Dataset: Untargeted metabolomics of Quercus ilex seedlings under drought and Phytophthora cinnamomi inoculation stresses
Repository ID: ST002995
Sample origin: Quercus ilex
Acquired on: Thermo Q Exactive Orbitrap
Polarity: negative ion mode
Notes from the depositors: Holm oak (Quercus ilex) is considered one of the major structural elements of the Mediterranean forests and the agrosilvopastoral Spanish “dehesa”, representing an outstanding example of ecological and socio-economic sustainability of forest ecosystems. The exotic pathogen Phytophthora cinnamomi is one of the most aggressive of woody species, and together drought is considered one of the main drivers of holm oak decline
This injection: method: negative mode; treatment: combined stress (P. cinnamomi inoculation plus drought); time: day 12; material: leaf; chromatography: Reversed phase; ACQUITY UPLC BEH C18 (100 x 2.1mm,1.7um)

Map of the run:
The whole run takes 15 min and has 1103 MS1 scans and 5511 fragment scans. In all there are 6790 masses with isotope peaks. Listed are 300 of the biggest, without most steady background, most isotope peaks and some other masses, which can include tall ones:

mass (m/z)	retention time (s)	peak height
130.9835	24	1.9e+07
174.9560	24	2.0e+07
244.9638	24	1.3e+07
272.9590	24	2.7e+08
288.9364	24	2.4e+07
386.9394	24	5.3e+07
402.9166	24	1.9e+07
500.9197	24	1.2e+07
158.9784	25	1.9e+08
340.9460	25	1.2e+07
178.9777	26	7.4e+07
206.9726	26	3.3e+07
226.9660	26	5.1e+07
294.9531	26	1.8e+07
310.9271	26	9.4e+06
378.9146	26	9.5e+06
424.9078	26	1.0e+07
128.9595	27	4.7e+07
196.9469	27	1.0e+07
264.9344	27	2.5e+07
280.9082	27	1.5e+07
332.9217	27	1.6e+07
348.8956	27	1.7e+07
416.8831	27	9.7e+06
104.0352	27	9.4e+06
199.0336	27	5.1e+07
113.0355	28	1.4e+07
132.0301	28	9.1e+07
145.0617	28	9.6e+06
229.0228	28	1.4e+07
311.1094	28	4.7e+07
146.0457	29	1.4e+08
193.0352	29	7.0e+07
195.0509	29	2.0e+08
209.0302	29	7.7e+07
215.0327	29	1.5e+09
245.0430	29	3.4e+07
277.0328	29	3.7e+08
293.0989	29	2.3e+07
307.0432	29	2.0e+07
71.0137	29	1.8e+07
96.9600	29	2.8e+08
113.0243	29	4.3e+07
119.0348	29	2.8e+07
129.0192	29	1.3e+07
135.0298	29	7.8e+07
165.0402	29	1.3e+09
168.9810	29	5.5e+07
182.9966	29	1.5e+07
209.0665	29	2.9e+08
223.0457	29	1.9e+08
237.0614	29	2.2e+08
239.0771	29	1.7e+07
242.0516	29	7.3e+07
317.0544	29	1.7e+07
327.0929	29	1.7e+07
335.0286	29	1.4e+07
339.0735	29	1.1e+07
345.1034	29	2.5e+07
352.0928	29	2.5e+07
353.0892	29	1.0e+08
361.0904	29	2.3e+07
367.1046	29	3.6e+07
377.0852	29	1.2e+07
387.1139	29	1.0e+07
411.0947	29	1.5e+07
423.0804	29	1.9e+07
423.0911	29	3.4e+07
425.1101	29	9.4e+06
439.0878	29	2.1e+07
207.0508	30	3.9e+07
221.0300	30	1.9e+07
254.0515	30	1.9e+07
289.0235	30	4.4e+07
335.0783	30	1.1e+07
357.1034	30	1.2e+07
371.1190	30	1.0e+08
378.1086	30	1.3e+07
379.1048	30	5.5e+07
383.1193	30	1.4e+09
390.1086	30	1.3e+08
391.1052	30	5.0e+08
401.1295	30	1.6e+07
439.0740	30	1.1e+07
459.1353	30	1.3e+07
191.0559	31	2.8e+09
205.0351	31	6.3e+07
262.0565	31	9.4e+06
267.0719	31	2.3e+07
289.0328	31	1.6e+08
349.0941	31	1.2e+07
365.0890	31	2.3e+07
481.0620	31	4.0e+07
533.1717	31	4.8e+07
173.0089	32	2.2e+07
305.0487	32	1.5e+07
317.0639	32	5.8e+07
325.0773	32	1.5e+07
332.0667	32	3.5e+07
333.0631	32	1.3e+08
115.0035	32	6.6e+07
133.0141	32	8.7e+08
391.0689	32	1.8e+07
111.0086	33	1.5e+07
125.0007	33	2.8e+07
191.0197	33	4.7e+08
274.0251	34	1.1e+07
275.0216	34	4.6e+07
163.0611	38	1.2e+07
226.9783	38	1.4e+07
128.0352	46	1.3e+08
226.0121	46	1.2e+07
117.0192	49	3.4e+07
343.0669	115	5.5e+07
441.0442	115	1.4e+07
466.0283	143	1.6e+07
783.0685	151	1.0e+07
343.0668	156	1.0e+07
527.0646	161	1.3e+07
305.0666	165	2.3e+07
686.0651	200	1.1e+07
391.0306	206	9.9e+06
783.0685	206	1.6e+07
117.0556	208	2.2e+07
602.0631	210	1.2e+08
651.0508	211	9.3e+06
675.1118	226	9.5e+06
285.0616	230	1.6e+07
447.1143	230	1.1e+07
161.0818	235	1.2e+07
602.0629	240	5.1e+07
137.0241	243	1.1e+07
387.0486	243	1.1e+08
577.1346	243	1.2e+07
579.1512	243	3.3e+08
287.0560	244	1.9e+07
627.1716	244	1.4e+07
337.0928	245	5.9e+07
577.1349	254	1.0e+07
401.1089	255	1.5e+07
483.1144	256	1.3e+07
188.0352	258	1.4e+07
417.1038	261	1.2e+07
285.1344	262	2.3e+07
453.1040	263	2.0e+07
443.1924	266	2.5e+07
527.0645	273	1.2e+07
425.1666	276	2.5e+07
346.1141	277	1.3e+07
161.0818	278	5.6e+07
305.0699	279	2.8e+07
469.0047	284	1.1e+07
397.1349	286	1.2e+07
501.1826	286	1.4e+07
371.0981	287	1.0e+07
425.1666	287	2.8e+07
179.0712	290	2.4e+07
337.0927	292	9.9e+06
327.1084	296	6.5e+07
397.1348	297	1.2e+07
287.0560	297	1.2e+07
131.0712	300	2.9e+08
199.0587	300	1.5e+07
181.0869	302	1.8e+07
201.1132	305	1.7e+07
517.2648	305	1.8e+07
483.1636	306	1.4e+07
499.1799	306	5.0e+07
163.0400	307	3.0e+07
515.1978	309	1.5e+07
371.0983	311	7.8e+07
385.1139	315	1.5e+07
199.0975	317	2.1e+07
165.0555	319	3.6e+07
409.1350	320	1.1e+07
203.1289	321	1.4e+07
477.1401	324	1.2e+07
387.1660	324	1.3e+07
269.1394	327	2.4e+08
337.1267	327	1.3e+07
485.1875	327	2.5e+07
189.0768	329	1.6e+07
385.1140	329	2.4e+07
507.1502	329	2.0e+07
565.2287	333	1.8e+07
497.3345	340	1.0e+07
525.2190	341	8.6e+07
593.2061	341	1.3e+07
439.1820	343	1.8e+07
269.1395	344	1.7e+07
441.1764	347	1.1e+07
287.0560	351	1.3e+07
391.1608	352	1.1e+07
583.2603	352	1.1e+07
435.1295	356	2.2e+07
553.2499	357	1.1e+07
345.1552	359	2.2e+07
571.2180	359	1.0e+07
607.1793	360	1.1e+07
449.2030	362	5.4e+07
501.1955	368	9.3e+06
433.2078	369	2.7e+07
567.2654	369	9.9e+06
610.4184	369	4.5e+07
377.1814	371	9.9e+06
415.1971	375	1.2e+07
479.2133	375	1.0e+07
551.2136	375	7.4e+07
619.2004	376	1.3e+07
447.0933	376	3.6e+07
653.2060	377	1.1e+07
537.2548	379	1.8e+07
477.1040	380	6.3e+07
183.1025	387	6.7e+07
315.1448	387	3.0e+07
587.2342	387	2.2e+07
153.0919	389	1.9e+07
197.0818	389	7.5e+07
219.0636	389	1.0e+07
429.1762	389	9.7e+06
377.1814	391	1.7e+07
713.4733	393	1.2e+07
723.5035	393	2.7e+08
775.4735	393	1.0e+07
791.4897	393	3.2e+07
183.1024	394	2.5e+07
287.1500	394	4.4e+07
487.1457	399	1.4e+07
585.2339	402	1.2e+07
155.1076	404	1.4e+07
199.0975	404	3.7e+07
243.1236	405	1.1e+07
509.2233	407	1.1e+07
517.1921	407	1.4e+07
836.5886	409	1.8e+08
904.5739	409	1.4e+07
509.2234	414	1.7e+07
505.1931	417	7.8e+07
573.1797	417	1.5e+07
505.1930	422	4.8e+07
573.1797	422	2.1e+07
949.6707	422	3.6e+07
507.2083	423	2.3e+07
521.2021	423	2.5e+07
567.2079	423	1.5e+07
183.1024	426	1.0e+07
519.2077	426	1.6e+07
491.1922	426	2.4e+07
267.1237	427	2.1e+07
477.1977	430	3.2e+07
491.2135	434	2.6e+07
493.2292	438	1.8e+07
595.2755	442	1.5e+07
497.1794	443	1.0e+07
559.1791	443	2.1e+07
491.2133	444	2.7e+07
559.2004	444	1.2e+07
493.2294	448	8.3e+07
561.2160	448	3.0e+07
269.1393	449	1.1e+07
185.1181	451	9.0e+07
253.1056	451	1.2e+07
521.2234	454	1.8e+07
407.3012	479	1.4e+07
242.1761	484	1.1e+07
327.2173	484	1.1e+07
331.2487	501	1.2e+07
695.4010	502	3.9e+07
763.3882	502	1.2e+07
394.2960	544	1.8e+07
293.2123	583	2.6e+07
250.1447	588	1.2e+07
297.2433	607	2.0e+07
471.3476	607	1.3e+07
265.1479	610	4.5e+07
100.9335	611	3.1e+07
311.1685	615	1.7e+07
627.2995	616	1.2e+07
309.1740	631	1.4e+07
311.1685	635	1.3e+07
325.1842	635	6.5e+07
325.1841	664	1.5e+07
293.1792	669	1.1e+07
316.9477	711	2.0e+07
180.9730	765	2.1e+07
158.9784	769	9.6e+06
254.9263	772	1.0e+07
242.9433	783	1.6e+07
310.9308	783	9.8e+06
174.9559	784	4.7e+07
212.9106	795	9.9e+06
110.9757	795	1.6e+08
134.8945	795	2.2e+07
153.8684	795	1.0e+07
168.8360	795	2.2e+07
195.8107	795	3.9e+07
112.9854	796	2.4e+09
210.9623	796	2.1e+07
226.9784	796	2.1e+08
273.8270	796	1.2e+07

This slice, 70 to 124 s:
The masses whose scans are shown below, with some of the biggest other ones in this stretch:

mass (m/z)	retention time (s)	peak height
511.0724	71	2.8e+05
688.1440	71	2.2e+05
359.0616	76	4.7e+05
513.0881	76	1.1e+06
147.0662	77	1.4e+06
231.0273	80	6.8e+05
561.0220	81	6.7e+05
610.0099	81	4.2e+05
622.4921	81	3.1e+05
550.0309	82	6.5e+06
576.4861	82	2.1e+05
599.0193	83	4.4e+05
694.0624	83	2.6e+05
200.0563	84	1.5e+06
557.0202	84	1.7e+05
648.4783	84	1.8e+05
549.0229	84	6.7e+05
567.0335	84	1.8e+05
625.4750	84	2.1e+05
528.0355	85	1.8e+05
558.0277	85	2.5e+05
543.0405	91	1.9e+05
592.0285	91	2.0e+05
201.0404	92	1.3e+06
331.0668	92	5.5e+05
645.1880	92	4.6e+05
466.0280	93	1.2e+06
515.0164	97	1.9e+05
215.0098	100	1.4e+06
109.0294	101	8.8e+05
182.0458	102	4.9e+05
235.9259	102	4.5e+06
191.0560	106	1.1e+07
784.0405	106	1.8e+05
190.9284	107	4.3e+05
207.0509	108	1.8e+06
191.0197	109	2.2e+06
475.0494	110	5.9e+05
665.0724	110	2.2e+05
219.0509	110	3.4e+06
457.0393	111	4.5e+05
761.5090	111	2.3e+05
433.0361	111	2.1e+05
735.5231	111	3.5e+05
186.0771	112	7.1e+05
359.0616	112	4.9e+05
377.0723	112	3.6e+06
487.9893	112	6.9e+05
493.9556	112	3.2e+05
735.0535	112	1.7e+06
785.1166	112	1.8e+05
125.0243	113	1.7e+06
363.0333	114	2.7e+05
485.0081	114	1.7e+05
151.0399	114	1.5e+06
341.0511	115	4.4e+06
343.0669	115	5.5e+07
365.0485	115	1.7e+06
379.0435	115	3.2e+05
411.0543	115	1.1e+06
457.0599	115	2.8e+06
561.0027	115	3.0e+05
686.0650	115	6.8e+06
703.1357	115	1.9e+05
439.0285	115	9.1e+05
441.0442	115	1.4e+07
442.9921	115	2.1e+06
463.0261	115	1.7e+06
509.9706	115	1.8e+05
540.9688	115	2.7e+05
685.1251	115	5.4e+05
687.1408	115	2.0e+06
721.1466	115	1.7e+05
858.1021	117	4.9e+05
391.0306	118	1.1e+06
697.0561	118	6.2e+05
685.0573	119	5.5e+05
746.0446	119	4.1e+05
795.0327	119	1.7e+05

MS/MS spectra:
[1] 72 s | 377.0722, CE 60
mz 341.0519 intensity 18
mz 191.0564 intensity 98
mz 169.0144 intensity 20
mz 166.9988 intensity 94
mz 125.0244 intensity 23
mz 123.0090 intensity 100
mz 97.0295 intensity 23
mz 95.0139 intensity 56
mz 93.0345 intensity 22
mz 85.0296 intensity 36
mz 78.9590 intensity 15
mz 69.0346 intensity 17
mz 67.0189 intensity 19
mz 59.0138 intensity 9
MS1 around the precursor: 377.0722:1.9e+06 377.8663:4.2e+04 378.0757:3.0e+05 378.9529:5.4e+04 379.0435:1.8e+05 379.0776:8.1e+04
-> Ion formula C14H17O12-; adduct and structure open.
Peak assignments: 59.0138 = C2H3O2-; 67.0189 = C4H3O-; 69.0346 = C4H5O-; 85.0296 = C4H5O2-; 93.0345 = C6H5O-; 95.0139 = C5H3O2-; 97.0295 = C5H5O2-; 125.0244 = C6H5O3-; 169.0144 = C7H5O5-; 191.0564 = C7H11O6-; 341.0519 = C14H13O10-

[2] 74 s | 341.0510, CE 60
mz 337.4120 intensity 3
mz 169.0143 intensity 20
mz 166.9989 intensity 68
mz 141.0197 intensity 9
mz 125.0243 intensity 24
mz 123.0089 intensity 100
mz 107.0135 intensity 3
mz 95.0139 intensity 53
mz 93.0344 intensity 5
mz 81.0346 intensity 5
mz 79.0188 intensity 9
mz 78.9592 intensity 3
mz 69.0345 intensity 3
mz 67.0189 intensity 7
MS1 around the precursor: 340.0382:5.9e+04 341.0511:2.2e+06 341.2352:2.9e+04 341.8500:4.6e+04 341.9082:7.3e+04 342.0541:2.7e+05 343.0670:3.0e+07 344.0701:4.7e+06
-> Appears at about the same time as scan 1, which has this ion among its fragments, so it may be a piece formed before the scan. Going by this scan only: Best ion formula, uncertain: C14H13O10-.
Peak assignments: 67.0189 = C4H3O-; 79.0188 = C5H3O-; 81.0346 = C5H5O-; 93.0344 = C6H5O-; 95.0139 = C5H3O2-; 125.0243 = C6H5O3-; 141.0197 = C6H5O4-; 169.0143 = C7H5O5-

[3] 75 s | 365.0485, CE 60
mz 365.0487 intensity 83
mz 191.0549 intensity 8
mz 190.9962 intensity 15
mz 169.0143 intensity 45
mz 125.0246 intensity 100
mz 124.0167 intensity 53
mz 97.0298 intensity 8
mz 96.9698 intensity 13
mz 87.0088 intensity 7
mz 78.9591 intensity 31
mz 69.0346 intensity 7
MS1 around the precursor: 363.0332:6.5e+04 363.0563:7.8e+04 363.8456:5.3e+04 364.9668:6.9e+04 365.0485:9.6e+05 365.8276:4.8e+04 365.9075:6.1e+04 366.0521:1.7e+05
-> Best ion formula, uncertain: C14H14NaO10-. Another ion of the same compound would help confirm this.
Peak assignments: 69.0346 = C4H5O-; 87.0088 = C3H3O3-; 97.0298 = C5H5O2-; 124.0167 = C6H4O3-•; 125.0246 = C6H5O3-; 169.0143 = C7H5O5-; 190.9962 = C7H4NaO5-; 365.0487 = C14H14NaO10- precursor

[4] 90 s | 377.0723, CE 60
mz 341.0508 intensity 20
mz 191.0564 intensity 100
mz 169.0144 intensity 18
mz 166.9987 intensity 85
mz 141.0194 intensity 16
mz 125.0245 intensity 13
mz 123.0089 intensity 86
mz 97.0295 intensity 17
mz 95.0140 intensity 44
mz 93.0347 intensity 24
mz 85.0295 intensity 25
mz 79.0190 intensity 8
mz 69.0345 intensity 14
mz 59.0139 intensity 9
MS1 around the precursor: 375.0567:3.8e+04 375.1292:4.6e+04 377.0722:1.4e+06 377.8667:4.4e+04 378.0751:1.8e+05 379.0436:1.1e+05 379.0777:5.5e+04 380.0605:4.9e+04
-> Ion formula C14H17O12-; adduct and structure open.
Peak assignments: 59.0139 = C2H3O2-; 69.0345 = C4H5O-; 79.0190 = C5H3O-; 85.0295 = C4H5O2-; 93.0347 = C6H5O-; 95.0140 = C5H3O2-; 97.0295 = C5H5O2-; 125.0245 = C6H5O3-; 141.0194 = C6H5O4-; 169.0144 = C7H5O5-; 191.0564 = C7H11O6-; 341.0508 = C14H13O10-

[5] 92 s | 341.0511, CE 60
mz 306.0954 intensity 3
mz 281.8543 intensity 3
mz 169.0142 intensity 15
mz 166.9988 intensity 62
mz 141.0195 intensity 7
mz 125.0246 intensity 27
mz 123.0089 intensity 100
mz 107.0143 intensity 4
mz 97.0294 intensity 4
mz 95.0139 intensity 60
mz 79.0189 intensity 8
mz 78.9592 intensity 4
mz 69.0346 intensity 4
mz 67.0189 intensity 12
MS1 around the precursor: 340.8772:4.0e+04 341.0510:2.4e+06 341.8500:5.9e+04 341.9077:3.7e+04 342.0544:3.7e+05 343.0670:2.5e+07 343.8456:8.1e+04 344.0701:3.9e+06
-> This mass peaks at the same time as that of scan 1, whose fragments include this mass, so it may be a piece formed before the scan. Without that clue: Best ion formula, uncertain: C14H13O10-.
Peak assignments: 67.0189 = C4H3O-; 79.0189 = C5H3O-; 95.0139 = C5H3O2-; 97.0294 = C5H5O2-; 125.0246 = C6H5O3-; 141.0195 = C6H5O4-; 169.0142 = C7H5O5-

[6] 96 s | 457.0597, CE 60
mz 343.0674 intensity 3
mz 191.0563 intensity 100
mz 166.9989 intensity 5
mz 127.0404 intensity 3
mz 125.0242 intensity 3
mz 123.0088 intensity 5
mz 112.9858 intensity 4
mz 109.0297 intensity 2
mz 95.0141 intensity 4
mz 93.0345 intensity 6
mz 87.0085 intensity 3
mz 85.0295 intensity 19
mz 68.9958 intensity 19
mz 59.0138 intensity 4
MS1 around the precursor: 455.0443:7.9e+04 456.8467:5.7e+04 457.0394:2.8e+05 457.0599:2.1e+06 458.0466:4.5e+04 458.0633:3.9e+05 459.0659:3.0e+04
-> Ion formula C16H16F3O12-; adduct and structure open. Class: Organooxygen compounds. Another ion of the same compound would help confirm this.
Peak assignments: 68.9958 = CF3-; 85.0295 = C4H5O2-; 93.0345 = C6H5O-; 191.0563 = C7H11O6-

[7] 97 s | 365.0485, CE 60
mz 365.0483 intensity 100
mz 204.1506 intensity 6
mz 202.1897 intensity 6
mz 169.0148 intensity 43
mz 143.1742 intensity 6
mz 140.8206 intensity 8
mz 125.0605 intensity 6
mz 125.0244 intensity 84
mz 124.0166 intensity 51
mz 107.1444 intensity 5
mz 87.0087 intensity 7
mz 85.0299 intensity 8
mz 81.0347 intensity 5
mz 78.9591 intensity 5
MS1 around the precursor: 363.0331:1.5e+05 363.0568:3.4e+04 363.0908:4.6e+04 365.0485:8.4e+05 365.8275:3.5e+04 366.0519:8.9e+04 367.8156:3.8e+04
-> [M+Na-2H]- of C14H16O10; probably Theogallin, O=C(OC1CC(O)(C(=O)O)CC(O)C1O)c1cc(O)c(O)c(O)c1 or a near isomer. Class: Organooxygen compounds. Another ion of the same compound would help confirm this.
Peak assignments: 81.0347 = C5H5O-; 85.0299 = C4H5O2-; 87.0087 = C3H3O3-; 124.0166 = C6H4O3-•; 125.0244 = C6H5O3-; 125.0605 = C7H9O2-; 169.0148 = C7H5O5-; 365.0483 = C14H14NaO10- precursor

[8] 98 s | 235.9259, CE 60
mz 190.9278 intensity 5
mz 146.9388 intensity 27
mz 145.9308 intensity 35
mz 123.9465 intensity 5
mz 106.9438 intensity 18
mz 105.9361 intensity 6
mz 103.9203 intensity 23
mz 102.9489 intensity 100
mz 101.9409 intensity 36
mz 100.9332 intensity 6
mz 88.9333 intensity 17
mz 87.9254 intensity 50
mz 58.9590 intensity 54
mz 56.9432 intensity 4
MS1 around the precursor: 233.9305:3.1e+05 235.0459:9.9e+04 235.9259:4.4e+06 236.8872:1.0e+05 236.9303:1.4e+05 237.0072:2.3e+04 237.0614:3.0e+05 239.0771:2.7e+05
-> Likely inorganic or metal-containing ion.

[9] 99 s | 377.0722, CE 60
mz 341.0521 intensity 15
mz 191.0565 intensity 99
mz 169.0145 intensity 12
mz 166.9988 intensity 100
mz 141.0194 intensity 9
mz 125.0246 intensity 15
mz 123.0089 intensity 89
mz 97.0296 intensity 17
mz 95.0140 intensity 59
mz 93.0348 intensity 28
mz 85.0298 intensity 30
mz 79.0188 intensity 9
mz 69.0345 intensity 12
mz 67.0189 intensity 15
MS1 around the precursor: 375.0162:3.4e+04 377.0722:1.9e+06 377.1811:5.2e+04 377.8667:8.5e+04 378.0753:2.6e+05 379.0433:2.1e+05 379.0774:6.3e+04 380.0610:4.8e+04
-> Ion formula C14H17O12-; adduct and structure open.
Peak assignments: 67.0189 = C4H3O-; 69.0345 = C4H5O-; 79.0188 = C5H3O-; 85.0298 = C4H5O2-; 93.0348 = C6H5O-; 95.0140 = C5H3O2-; 97.0296 = C5H5O2-; 125.0246 = C6H5O3-; 141.0194 = C6H5O4-; 169.0145 = C7H5O5-; 191.0565 = C7H11O6-; 341.0521 = C14H13O10-

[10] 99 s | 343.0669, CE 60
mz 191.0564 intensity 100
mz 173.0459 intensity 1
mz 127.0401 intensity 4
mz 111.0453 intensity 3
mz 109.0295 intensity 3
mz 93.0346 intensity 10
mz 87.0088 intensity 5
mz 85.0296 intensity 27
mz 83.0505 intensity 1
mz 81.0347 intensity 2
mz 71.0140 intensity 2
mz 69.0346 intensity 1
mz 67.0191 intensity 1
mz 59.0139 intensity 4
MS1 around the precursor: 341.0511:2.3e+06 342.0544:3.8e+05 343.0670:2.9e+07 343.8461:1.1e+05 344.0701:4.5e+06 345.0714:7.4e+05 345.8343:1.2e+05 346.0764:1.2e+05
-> Comes out with scan 7, and together they fit one molecule, C14H16O10, as [M+Na-2H]- there and [M-H]- here. So this ion is probably C14H15O10-.
Possible structures for C14H16O10 [M-H]- (probability): 0.16 O=C(OC1(C(=O)O)CC(O)C(O)C(O)C1)c1cc(O)c(O)c(O)c1; 0.15 Theogallin, O=C(OC1CC(O)(C(=O)O)CC(O)C1O)c1cc(O)c(O)c(O)c1; 0.69 none of these
Peak assignments: 85.0296 = C4H5O2-; 87.0088 = C3H3O3-; 93.0346 = C6H5O-; 127.0401 = C6H7O3-; 191.0564 = C7H11O6-

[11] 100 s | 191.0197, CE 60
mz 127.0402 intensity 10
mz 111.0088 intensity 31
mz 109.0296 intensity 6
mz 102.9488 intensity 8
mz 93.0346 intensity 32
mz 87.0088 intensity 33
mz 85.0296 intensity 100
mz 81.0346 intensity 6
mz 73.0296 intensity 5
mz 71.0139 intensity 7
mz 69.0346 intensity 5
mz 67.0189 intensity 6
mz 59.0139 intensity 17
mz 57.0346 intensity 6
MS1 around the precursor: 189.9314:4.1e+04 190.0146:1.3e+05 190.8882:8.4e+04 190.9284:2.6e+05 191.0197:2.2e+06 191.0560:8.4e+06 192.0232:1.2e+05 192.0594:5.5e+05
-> Level 3: C6H8O7 | [M-H]- | Citric acid or isomer | O=C(O)CC(O)(CC(=O)O)C(=O)O. Belongs to Carboxylic acids and derivatives.
Peak assignments: 57.0346 = C3H5O-; 59.0139 = C2H3O2-; 67.0189 = C4H3O-; 85.0296 = C4H5O2-; 87.0088 = C3H3O3-; 111.0088 = C5H3O3-

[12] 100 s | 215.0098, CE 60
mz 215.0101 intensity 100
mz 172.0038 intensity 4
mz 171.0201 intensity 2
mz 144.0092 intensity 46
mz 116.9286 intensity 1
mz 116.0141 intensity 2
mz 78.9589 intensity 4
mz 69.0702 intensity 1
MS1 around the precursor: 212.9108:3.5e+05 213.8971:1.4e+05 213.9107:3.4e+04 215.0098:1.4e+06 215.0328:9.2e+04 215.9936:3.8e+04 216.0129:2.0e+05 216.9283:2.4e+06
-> Likely formula C10H4N2O4 ([M-H]-, ion C10H3N2O4-).
Possible structures for C10H4N2O4 [M-H]- (probability): 0.49 pyrrolo[3,4-f]isoindole-1,3,5,7-tetrone, O=c1[nH]c(=O)c2cc3c(=O)[nH]c(=O)c3cc12; 0.11 pyrrolo[3,4-e]isoindole-1,3,6,8-tetrone, O=c1[nH]c(=O)c2c1ccc1c(=O)[nH]c(=O)c12; 0.04 3,5-diiminofuro[3,4-f][2]benzofuran-1,7-dione, N=c1oc(=O)c2cc3c(=O)oc(=N)c3cc12; 0.36 none of these

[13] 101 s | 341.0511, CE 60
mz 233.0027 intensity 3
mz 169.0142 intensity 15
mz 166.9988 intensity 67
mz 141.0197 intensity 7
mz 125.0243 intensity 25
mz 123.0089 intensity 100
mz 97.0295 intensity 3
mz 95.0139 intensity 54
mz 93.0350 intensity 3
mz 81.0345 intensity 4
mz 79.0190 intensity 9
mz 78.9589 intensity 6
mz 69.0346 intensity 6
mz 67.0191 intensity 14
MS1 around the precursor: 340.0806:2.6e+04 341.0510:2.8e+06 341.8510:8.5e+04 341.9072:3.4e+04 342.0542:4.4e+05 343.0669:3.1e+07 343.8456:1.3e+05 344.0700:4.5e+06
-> This mass peaks at the same time as that of scan 1, whose fragments include this mass, so it may be a piece formed before the scan. From this scan alone: Best ion formula, uncertain: C14H13O10-.
Peak assignments: 67.0191 = C4H3O-; 69.0346 = C4H5O-; 79.0190 = C5H3O-; 81.0345 = C5H5O-; 95.0139 = C5H3O2-; 125.0243 = C6H5O3-; 141.0197 = C6H5O4-; 169.0142 = C7H5O5-

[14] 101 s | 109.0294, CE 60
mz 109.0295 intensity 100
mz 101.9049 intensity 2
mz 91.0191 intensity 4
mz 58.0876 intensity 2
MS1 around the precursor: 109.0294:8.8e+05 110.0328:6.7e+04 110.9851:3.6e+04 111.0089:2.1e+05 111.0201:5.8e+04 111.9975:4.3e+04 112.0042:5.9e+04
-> Likely formula C6H6O2 ([M-H]-, ion C6H5O2-).
Possible structures for C6H6O2 [M-H]- (probability): 0.36 Catechol, Oc1ccccc1O; 0.64 none of these

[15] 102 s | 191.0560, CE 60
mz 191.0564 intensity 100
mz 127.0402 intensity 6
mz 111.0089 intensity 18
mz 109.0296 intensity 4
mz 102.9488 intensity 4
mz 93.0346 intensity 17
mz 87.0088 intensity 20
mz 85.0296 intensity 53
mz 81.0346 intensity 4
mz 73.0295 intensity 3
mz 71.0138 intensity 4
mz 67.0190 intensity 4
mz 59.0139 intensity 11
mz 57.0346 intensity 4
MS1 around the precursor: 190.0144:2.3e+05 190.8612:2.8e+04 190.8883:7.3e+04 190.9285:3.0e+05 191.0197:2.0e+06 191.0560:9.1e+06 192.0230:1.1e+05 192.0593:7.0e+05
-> Putatively Quinic acid (C7H12O6, [M-H]-): O=C(O)C1(O)CC(O)C(O)C(O)C1 Regioisomers cannot be ruled out by MS2. Compound class: Organooxygen compounds.
Peak assignments: 57.0346 = C3H5O-; 59.0139 = C2H3O2- acetate or sugar cross-ring ion; 67.0190 = C4H3O-; 71.0138 = C3H3O2-; 73.0295 = C3H5O2-; 81.0346 = C5H5O-; 85.0296 = C4H5O2-; 87.0088 = C3H3O3-; 93.0346 = C6H5O-; 109.0296 = C6H5O2-; 127.0402 = C6H7O3-; 191.0564 = C7H11O6- precursor

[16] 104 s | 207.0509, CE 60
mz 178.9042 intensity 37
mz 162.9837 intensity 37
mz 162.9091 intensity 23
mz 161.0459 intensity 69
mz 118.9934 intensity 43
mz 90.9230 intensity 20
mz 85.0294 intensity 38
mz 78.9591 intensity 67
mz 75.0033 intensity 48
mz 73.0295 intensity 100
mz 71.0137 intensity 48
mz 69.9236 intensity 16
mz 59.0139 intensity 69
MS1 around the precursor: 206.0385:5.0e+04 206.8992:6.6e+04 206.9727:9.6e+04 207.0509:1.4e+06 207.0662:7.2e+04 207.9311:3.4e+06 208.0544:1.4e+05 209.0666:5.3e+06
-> Ion formula C7H11O7-; adduct and structure open.
Peak assignments: 59.0139 = C2H3O2-; 71.0137 = C3H3O2-; 73.0295 = C3H5O2-; 85.0294 = C4H5O2-; 161.0459 = C6H9O5-

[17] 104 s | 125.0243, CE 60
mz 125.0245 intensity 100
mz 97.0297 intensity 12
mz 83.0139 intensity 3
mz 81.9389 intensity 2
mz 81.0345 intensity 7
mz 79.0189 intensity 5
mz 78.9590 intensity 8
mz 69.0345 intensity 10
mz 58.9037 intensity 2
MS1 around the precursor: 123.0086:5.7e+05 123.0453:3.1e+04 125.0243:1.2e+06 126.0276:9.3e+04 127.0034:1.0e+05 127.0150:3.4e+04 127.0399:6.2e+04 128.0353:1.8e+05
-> Ion formula C6H5O3-; adduct and structure open. Class: Phenols.
Peak assignments: 69.0345 = C4H5O-; 79.0189 = C5H3O-; 81.0345 = C5H5O-; 83.0139 = C4H3O2-; 97.0297 = C5H5O2-; 125.0245 = C6H5O3- precursor

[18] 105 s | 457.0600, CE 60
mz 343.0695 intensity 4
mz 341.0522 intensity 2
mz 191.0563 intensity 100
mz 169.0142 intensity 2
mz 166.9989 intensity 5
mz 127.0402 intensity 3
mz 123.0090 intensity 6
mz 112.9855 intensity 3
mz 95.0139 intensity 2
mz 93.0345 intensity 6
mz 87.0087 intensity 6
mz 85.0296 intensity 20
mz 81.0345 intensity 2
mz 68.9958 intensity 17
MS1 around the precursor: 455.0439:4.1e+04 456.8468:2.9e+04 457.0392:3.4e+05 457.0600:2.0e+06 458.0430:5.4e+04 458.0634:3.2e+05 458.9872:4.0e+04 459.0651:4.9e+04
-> Elutes with scan 7, and the two masses fit one molecule, C14H16O10, as [M+Na-2H]- there and [M+CF3COO]- here. So this ion is probably C16H16F3O12-.
Peak assignments: 68.9958 = CF3-; 85.0296 = C4H5O2-; 87.0087 = C3H3O3-; 93.0345 = C6H5O-; 191.0563 = C7H11O6-

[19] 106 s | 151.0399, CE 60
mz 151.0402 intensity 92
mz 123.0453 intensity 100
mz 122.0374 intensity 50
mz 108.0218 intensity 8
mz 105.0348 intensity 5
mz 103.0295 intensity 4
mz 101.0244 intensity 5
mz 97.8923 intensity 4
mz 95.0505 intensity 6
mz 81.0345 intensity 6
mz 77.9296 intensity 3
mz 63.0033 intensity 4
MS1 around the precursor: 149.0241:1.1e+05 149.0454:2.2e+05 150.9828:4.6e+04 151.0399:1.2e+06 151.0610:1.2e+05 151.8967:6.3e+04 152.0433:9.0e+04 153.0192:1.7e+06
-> Ion formula C8H7O3-; adduct and structure open.
Peak assignments: 81.0345 = C5H5O-; 95.0505 = C6H7O-; 101.0244 = C4H5O3-; 105.0348 = C7H5O-; 122.0374 = C7H6O2-•; 123.0453 = C7H7O2-; 151.0402 = C8H7O3- precursor

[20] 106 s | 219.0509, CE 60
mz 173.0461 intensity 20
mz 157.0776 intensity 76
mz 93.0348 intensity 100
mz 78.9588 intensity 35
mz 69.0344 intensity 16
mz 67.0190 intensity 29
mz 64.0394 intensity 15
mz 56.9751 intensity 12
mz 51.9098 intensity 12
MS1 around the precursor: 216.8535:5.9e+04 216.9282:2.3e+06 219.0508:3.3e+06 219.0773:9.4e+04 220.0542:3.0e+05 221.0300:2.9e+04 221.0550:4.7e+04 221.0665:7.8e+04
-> Ion formula C8H11O7-; adduct and structure open.
Peak assignments: 67.0190 = C4H3O-; 69.0344 = C4H5O-; 93.0348 = C6H5O-; 173.0461 = C7H9O5-

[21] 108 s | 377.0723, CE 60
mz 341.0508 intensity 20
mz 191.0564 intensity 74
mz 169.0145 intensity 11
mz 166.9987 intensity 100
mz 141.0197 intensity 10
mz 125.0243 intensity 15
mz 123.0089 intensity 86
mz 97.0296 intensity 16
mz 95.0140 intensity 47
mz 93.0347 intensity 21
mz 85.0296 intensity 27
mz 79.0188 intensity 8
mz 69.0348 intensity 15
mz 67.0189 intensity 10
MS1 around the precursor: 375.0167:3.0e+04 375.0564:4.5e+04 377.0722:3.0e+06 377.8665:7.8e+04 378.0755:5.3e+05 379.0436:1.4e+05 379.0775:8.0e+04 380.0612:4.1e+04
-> Likely formula C14H18O12 ([M-H]-, ion C14H17O12-).
Peak assignments: 67.0189 = C4H3O-; 69.0348 = C4H5O-; 79.0188 = C5H3O-; 85.0296 = C4H5O2-; 93.0347 = C6H5O-; 95.0140 = C5H3O2-; 97.0296 = C5H5O2-; 125.0243 = C6H5O3-; 141.0197 = C6H5O4-; 169.0145 = C7H5O5-; 191.0564 = C7H11O6-; 341.0508 = C14H13O10-

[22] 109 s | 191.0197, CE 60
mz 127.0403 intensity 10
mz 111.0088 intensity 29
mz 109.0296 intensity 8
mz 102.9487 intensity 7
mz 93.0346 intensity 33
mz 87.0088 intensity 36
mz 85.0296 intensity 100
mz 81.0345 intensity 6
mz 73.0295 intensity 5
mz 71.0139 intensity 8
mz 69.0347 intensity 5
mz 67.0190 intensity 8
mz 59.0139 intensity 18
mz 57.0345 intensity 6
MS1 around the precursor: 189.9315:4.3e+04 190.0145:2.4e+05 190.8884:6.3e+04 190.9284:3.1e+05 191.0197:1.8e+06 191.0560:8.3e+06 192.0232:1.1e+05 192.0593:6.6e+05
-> Level 3: C6H8O7 | [M-H]- | Citric acid or isomer | O=C(O)CC(O)(CC(=O)O)C(=O)O. (Organic acids and derivatives / Carboxylic acids and derivatives).
Peak assignments: 57.0345 = C3H5O-; 59.0139 = C2H3O2-; 67.0190 = C4H3O-; 85.0296 = C4H5O2-; 87.0088 = C3H3O3-; 111.0088 = C5H3O3-

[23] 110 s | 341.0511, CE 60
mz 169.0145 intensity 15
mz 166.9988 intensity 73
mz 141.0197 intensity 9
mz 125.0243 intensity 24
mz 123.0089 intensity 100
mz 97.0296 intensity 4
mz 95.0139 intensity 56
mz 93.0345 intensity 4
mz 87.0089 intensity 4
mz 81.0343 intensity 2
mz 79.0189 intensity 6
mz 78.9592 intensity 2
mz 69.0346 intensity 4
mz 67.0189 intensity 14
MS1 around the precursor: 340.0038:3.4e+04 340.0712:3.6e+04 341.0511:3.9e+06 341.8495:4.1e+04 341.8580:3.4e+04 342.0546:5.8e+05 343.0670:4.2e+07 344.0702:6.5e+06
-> Appears at about the same time as scan 21, which has this ion among its fragments, so it may be a piece formed before the scan. Going by this scan only: Best ion formula, uncertain: C14H13O10-.
Peak assignments: 67.0189 = C4H3O-; 79.0189 = C5H3O-; 95.0139 = C5H3O2-; 125.0243 = C6H5O3-; 141.0197 = C6H5O4-; 169.0145 = C7H5O5-

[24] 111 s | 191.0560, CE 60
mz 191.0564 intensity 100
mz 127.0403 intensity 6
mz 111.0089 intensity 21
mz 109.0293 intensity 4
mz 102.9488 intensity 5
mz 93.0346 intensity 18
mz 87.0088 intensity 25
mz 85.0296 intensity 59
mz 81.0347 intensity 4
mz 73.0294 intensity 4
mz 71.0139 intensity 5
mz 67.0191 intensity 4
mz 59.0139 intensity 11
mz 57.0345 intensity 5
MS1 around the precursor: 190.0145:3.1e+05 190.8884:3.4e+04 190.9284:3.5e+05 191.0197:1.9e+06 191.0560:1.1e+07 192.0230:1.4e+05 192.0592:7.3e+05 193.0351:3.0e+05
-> [M-H]- of Quinic acid (C7H12O6); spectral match. O=C(O)C1(O)CC(O)C(O)C(O)C1 No standard was run, so an isomer is possible. Class: Organic oxygen compounds > Organooxygen compounds.
Peak assignments: 57.0345 = C3H5O-; 59.0139 = C2H3O2- acetate or sugar cross-ring ion; 67.0191 = C4H3O-; 71.0139 = C3H3O2-; 73.0294 = C3H5O2-; 81.0347 = C5H5O-; 85.0296 = C4H5O2-; 87.0088 = C3H3O3-; 93.0346 = C6H5O-; 109.0293 = C6H5O2-; 127.0403 = C6H7O3-; 191.0564 = C7H11O6- precursor

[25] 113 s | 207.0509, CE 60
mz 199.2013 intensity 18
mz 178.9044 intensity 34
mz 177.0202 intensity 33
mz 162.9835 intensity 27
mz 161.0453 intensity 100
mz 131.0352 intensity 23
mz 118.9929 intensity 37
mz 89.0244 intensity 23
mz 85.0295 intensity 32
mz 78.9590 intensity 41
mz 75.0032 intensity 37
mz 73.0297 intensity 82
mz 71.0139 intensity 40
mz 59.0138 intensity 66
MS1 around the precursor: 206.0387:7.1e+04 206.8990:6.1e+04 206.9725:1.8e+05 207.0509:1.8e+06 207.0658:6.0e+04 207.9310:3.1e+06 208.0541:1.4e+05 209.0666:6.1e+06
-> Ion formula C7H11O7-; adduct and structure open.
Peak assignments: 59.0138 = C2H3O2-; 71.0139 = C3H3O2-; 73.0297 = C3H5O2-; 85.0295 = C4H5O2-; 89.0244 = C3H5O3-; 131.0352 = C5H7O4-; 161.0453 = C6H9O5-

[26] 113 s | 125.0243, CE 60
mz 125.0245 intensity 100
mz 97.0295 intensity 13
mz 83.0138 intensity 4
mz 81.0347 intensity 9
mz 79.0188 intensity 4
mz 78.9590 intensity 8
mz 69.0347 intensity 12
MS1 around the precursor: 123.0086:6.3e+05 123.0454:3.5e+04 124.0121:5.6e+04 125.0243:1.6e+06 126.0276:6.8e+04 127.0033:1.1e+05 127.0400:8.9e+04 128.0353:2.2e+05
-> Ion formula C6H5O3-; adduct and structure open. Class: Phenols.
Peak assignments: 69.0347 = C4H5O-; 79.0188 = C5H3O-; 81.0347 = C5H5O-; 83.0138 = C4H3O2-; 97.0295 = C5H5O2-; 125.0245 = C6H5O3- precursor

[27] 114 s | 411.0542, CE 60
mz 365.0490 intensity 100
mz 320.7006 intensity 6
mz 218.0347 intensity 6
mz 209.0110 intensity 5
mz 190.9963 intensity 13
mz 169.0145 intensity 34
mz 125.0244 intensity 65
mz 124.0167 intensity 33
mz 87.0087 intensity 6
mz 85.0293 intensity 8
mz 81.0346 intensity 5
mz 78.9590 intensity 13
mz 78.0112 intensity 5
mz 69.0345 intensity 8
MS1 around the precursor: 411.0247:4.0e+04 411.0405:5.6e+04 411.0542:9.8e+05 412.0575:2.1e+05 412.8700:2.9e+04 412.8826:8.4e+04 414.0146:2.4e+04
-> This mass peaks at the same time as that of scan 7, and the two masses fit one molecule, C14H16O10, as [M+Na-2H]- there and [M-H+HCOONa]- here. So this ion is probably C15H16NaO12-.
Peak assignments: 69.0345 = C4H5O-; 81.0346 = C5H5O-; 85.0293 = C4H5O2-; 87.0087 = C3H3O3-; 124.0167 = C6H4O3-•; 125.0244 = C6H5O3-; 169.0145 = C7H5O5-; 190.9963 = C7H4NaO5-; 365.0490 = C14H14NaO10-

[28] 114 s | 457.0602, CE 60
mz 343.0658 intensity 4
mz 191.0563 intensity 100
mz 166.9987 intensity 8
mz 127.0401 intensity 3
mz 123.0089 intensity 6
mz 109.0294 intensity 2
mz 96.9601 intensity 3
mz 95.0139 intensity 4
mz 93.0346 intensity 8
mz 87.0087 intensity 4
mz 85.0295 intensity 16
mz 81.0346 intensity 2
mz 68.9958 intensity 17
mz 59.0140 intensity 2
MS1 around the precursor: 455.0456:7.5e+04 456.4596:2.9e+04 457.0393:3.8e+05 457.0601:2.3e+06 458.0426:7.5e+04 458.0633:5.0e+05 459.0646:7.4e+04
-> This mass peaks at the same time as that of scan 7, and together they fit one molecule, C14H16O10, as [M+Na-2H]- there and [M+CF3COO]- here. That would make the ion C16H16F3O12-.
Peak assignments: 68.9958 = CF3-; 85.0295 = C4H5O2-; 87.0087 = C3H3O3-; 93.0346 = C6H5O-; 191.0563 = C7H11O6-

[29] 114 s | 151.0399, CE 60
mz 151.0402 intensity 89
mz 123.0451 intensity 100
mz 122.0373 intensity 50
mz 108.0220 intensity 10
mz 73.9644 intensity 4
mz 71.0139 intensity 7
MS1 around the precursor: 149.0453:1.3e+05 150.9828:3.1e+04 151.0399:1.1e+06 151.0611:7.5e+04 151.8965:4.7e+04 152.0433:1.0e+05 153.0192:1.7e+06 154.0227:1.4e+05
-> Ion formula C8H7O3-; adduct and structure open.
Peak assignments: 71.0139 = C3H3O2-; 122.0373 = C7H6O2-•; 123.0451 = C7H7O2-; 151.0402 = C8H7O3- precursor

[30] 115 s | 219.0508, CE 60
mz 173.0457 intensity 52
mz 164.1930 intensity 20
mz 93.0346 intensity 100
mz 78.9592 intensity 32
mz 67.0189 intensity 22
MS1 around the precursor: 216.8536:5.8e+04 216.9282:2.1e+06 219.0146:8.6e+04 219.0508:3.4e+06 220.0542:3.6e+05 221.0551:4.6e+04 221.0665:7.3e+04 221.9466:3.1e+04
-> Ion formula C8H11O7-; adduct and structure open.
Peak assignments: 67.0189 = C4H3O-; 93.0346 = C6H5O-; 173.0457 = C7H9O5-

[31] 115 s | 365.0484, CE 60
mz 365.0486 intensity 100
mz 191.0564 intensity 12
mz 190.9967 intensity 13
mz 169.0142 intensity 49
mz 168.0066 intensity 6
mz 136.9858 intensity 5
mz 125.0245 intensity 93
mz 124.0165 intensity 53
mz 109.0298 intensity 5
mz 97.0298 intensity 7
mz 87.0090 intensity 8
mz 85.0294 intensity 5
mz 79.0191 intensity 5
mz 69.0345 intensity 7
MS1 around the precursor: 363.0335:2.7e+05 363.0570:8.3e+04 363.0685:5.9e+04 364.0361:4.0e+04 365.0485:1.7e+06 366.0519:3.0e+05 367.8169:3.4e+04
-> Ion formula C14H14NaO10-; adduct and structure open. Class: Organooxygen compounds. Another ion of the same compound would help confirm this.
Peak assignments: 69.0345 = C4H5O-; 79.0191 = C5H3O-; 85.0294 = C4H5O2-; 87.0090 = C3H3O3-; 97.0298 = C5H5O2-; 109.0298 = C6H5O2-; 124.0165 = C6H4O3-•; 125.0245 = C6H5O3-; 136.9858 = C4H2NaO4-; 169.0142 = C7H5O5-; 190.9967 = C7H4NaO5-; 191.0564 = C7H11O6-; 365.0486 = C14H14NaO10- precursor

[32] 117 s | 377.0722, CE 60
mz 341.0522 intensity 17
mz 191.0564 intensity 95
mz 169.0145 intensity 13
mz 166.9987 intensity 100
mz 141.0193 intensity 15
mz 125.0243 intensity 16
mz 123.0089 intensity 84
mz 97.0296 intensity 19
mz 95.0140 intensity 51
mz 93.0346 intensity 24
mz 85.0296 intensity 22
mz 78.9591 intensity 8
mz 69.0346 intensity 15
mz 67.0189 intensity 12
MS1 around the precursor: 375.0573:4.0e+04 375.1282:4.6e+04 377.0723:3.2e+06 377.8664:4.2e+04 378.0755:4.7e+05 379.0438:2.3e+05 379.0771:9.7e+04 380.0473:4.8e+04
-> Likely formula C14H18O12 ([M-H]-, ion C14H17O12-).
Peak assignments: 67.0189 = C4H3O-; 69.0346 = C4H5O-; 85.0296 = C4H5O2-; 93.0346 = C6H5O-; 95.0140 = C5H3O2-; 97.0296 = C5H5O2-; 125.0243 = C6H5O3-; 141.0193 = C6H5O4-; 169.0145 = C7H5O5-; 191.0564 = C7H11O6-; 341.0522 = C14H13O10-

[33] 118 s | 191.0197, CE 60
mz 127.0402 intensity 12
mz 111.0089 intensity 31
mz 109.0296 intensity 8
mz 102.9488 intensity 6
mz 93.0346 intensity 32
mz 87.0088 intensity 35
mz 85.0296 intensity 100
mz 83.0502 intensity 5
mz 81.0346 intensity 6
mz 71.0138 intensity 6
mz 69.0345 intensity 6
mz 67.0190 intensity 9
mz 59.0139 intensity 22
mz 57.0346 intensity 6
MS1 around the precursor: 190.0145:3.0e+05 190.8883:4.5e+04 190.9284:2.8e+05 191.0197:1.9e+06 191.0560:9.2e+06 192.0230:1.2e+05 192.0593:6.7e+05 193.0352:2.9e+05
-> Tentative: Citric acid (C6H8O7, [M-H]-), O=C(O)CC(O)(CC(=O)O)C(=O)O, or a close isomer. (Organic acids and derivatives / Carboxylic acids and derivatives).
Peak assignments: 57.0346 = C3H5O-; 59.0139 = C2H3O2-; 67.0190 = C4H3O-; 85.0296 = C4H5O2-; 87.0088 = C3H3O3-; 111.0089 = C5H3O3-

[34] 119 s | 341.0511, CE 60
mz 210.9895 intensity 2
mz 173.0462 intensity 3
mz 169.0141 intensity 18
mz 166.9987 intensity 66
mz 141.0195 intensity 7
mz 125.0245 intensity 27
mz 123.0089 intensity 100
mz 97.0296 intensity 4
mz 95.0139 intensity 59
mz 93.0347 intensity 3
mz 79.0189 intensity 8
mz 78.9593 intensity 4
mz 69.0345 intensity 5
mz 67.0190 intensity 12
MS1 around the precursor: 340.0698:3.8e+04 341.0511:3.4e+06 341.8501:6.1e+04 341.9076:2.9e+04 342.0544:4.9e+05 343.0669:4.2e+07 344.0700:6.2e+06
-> Elutes with scan 21, which has this ion among its fragments, so it may be a piece formed before the scan. From this scan alone: Best ion formula, uncertain: C14H13O10-.
Peak assignments: 67.0190 = C4H3O-; 69.0345 = C4H5O-; 79.0189 = C5H3O-; 95.0139 = C5H3O2-; 97.0296 = C5H5O2-; 125.0245 = C6H5O3-; 141.0195 = C6H5O4-; 169.0141 = C7H5O5-

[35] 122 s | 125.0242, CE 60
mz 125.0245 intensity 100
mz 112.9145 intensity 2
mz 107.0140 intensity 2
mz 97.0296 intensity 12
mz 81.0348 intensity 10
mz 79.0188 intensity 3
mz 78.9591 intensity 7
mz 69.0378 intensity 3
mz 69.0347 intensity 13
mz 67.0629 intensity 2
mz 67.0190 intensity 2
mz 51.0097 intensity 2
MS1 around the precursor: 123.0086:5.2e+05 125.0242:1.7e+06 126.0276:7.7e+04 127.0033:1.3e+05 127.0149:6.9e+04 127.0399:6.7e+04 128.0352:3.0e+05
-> Formula C6H6O3, ion [M-H]-. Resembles Pyrogallol (Oc1cccc(O)c1O) but not peak for peak; possibly an isomer. Compound class: Benzenoids / Phenols.
Peak assignments: 69.0347 = C4H5O-; 79.0188 = C5H3O-; 81.0348 = C5H5O-; 97.0296 = C5H5O2-; 125.0245 = C6H5O3- precursor

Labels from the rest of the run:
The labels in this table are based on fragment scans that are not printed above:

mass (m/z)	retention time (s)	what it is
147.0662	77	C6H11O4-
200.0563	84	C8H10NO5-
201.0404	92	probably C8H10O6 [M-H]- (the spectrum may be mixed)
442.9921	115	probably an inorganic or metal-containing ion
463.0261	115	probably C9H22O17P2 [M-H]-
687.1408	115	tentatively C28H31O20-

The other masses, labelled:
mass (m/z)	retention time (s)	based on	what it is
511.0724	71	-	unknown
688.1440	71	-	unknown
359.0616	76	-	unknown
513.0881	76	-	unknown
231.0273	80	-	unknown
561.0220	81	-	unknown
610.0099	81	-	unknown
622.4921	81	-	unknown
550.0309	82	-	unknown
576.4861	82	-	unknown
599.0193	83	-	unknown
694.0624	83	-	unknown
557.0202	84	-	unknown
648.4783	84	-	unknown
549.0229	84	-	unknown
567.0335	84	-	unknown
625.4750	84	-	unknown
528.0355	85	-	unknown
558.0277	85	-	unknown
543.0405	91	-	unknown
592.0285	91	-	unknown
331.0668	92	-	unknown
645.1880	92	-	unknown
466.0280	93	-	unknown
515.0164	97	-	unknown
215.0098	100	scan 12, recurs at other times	probably C10H4N2O4 [M-H]- (perhaps background, or a peak's tail)
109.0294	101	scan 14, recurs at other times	probably C6H6O2 [M-H]- (perhaps background, or a peak's tail)
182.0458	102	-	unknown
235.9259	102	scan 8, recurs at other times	probably an inorganic or metal-containing ion (perhaps background, or a peak's tail)
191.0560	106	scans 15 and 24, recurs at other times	putatively Quinic acid, C7H12O6 [M-H]- (perhaps background, or a peak's tail)
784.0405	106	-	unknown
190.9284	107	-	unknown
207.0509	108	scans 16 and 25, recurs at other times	C7H11O7- (perhaps background, or a peak's tail)
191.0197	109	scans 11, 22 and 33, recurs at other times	tentatively Citric acid or an isomer, C6H8O7 [M-H]- (perhaps background, or a peak's tail)
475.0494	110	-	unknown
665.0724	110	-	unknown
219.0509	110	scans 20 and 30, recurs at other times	C8H11O7- (perhaps background, or a peak's tail)
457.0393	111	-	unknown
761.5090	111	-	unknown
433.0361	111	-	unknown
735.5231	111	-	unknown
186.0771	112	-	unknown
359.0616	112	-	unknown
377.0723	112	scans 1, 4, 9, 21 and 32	probably C14H18O12 [M-H]-
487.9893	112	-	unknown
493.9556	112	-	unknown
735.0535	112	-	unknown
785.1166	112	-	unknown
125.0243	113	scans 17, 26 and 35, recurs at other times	tentatively Pyrogallol or an isomer, C6H6O3 [M-H]- (perhaps background, or a peak's tail)
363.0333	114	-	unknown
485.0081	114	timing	probably [M+Na-2H]- of the molecule that gives 463.0261 (C9H22O17P2)
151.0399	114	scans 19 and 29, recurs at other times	C8H7O3- (perhaps background, or a peak's tail)
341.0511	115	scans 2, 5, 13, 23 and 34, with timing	C14H13O10-, probably an in-source fragment of the molecule that gives 377.0723 (C14H18O12)
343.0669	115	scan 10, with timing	probably [M-H]- of the molecule that gives 365.0485 (likely Theogallin or an isomer)
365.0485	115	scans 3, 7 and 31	likely Theogallin or an isomer, C14H16O10 [M+Na-2H]-
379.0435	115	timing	probably [M+Cl]- of the molecule that gives 365.0485 (likely Theogallin or an isomer)
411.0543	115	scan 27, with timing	probably [M-H+HCOONa]- of the molecule that gives 365.0485 (likely Theogallin or an isomer)
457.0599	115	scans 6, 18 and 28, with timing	probably [M+CF3COO]- of the molecule that gives 365.0485 (likely Theogallin or an isomer)
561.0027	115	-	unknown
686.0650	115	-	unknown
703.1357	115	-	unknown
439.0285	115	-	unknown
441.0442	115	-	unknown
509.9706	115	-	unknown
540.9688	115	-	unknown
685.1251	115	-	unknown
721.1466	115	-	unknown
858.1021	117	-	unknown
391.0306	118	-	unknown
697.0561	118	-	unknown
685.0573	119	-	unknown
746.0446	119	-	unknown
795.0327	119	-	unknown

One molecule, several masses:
- At 112 s, 2 masses probably come from one molecule, C14H18O12: 377.0723 [M-H]- and 341.0511 fragment.
- At 115 s, 5 masses probably come from one molecule, likely Theogallin or an isomer (C14H16O10): 365.0485 [M+Na-2H]-, 343.0669 [M-H]-, 379.0435 [M+Cl]-, 411.0543 [M-H+HCOONa]- and 457.0599 [M+CF3COO]-.
- At 115 s, 2 masses probably come from one molecule, C9H22O17P2: 463.0261 [M-H]- and 485.0081 [M+Na-2H]-.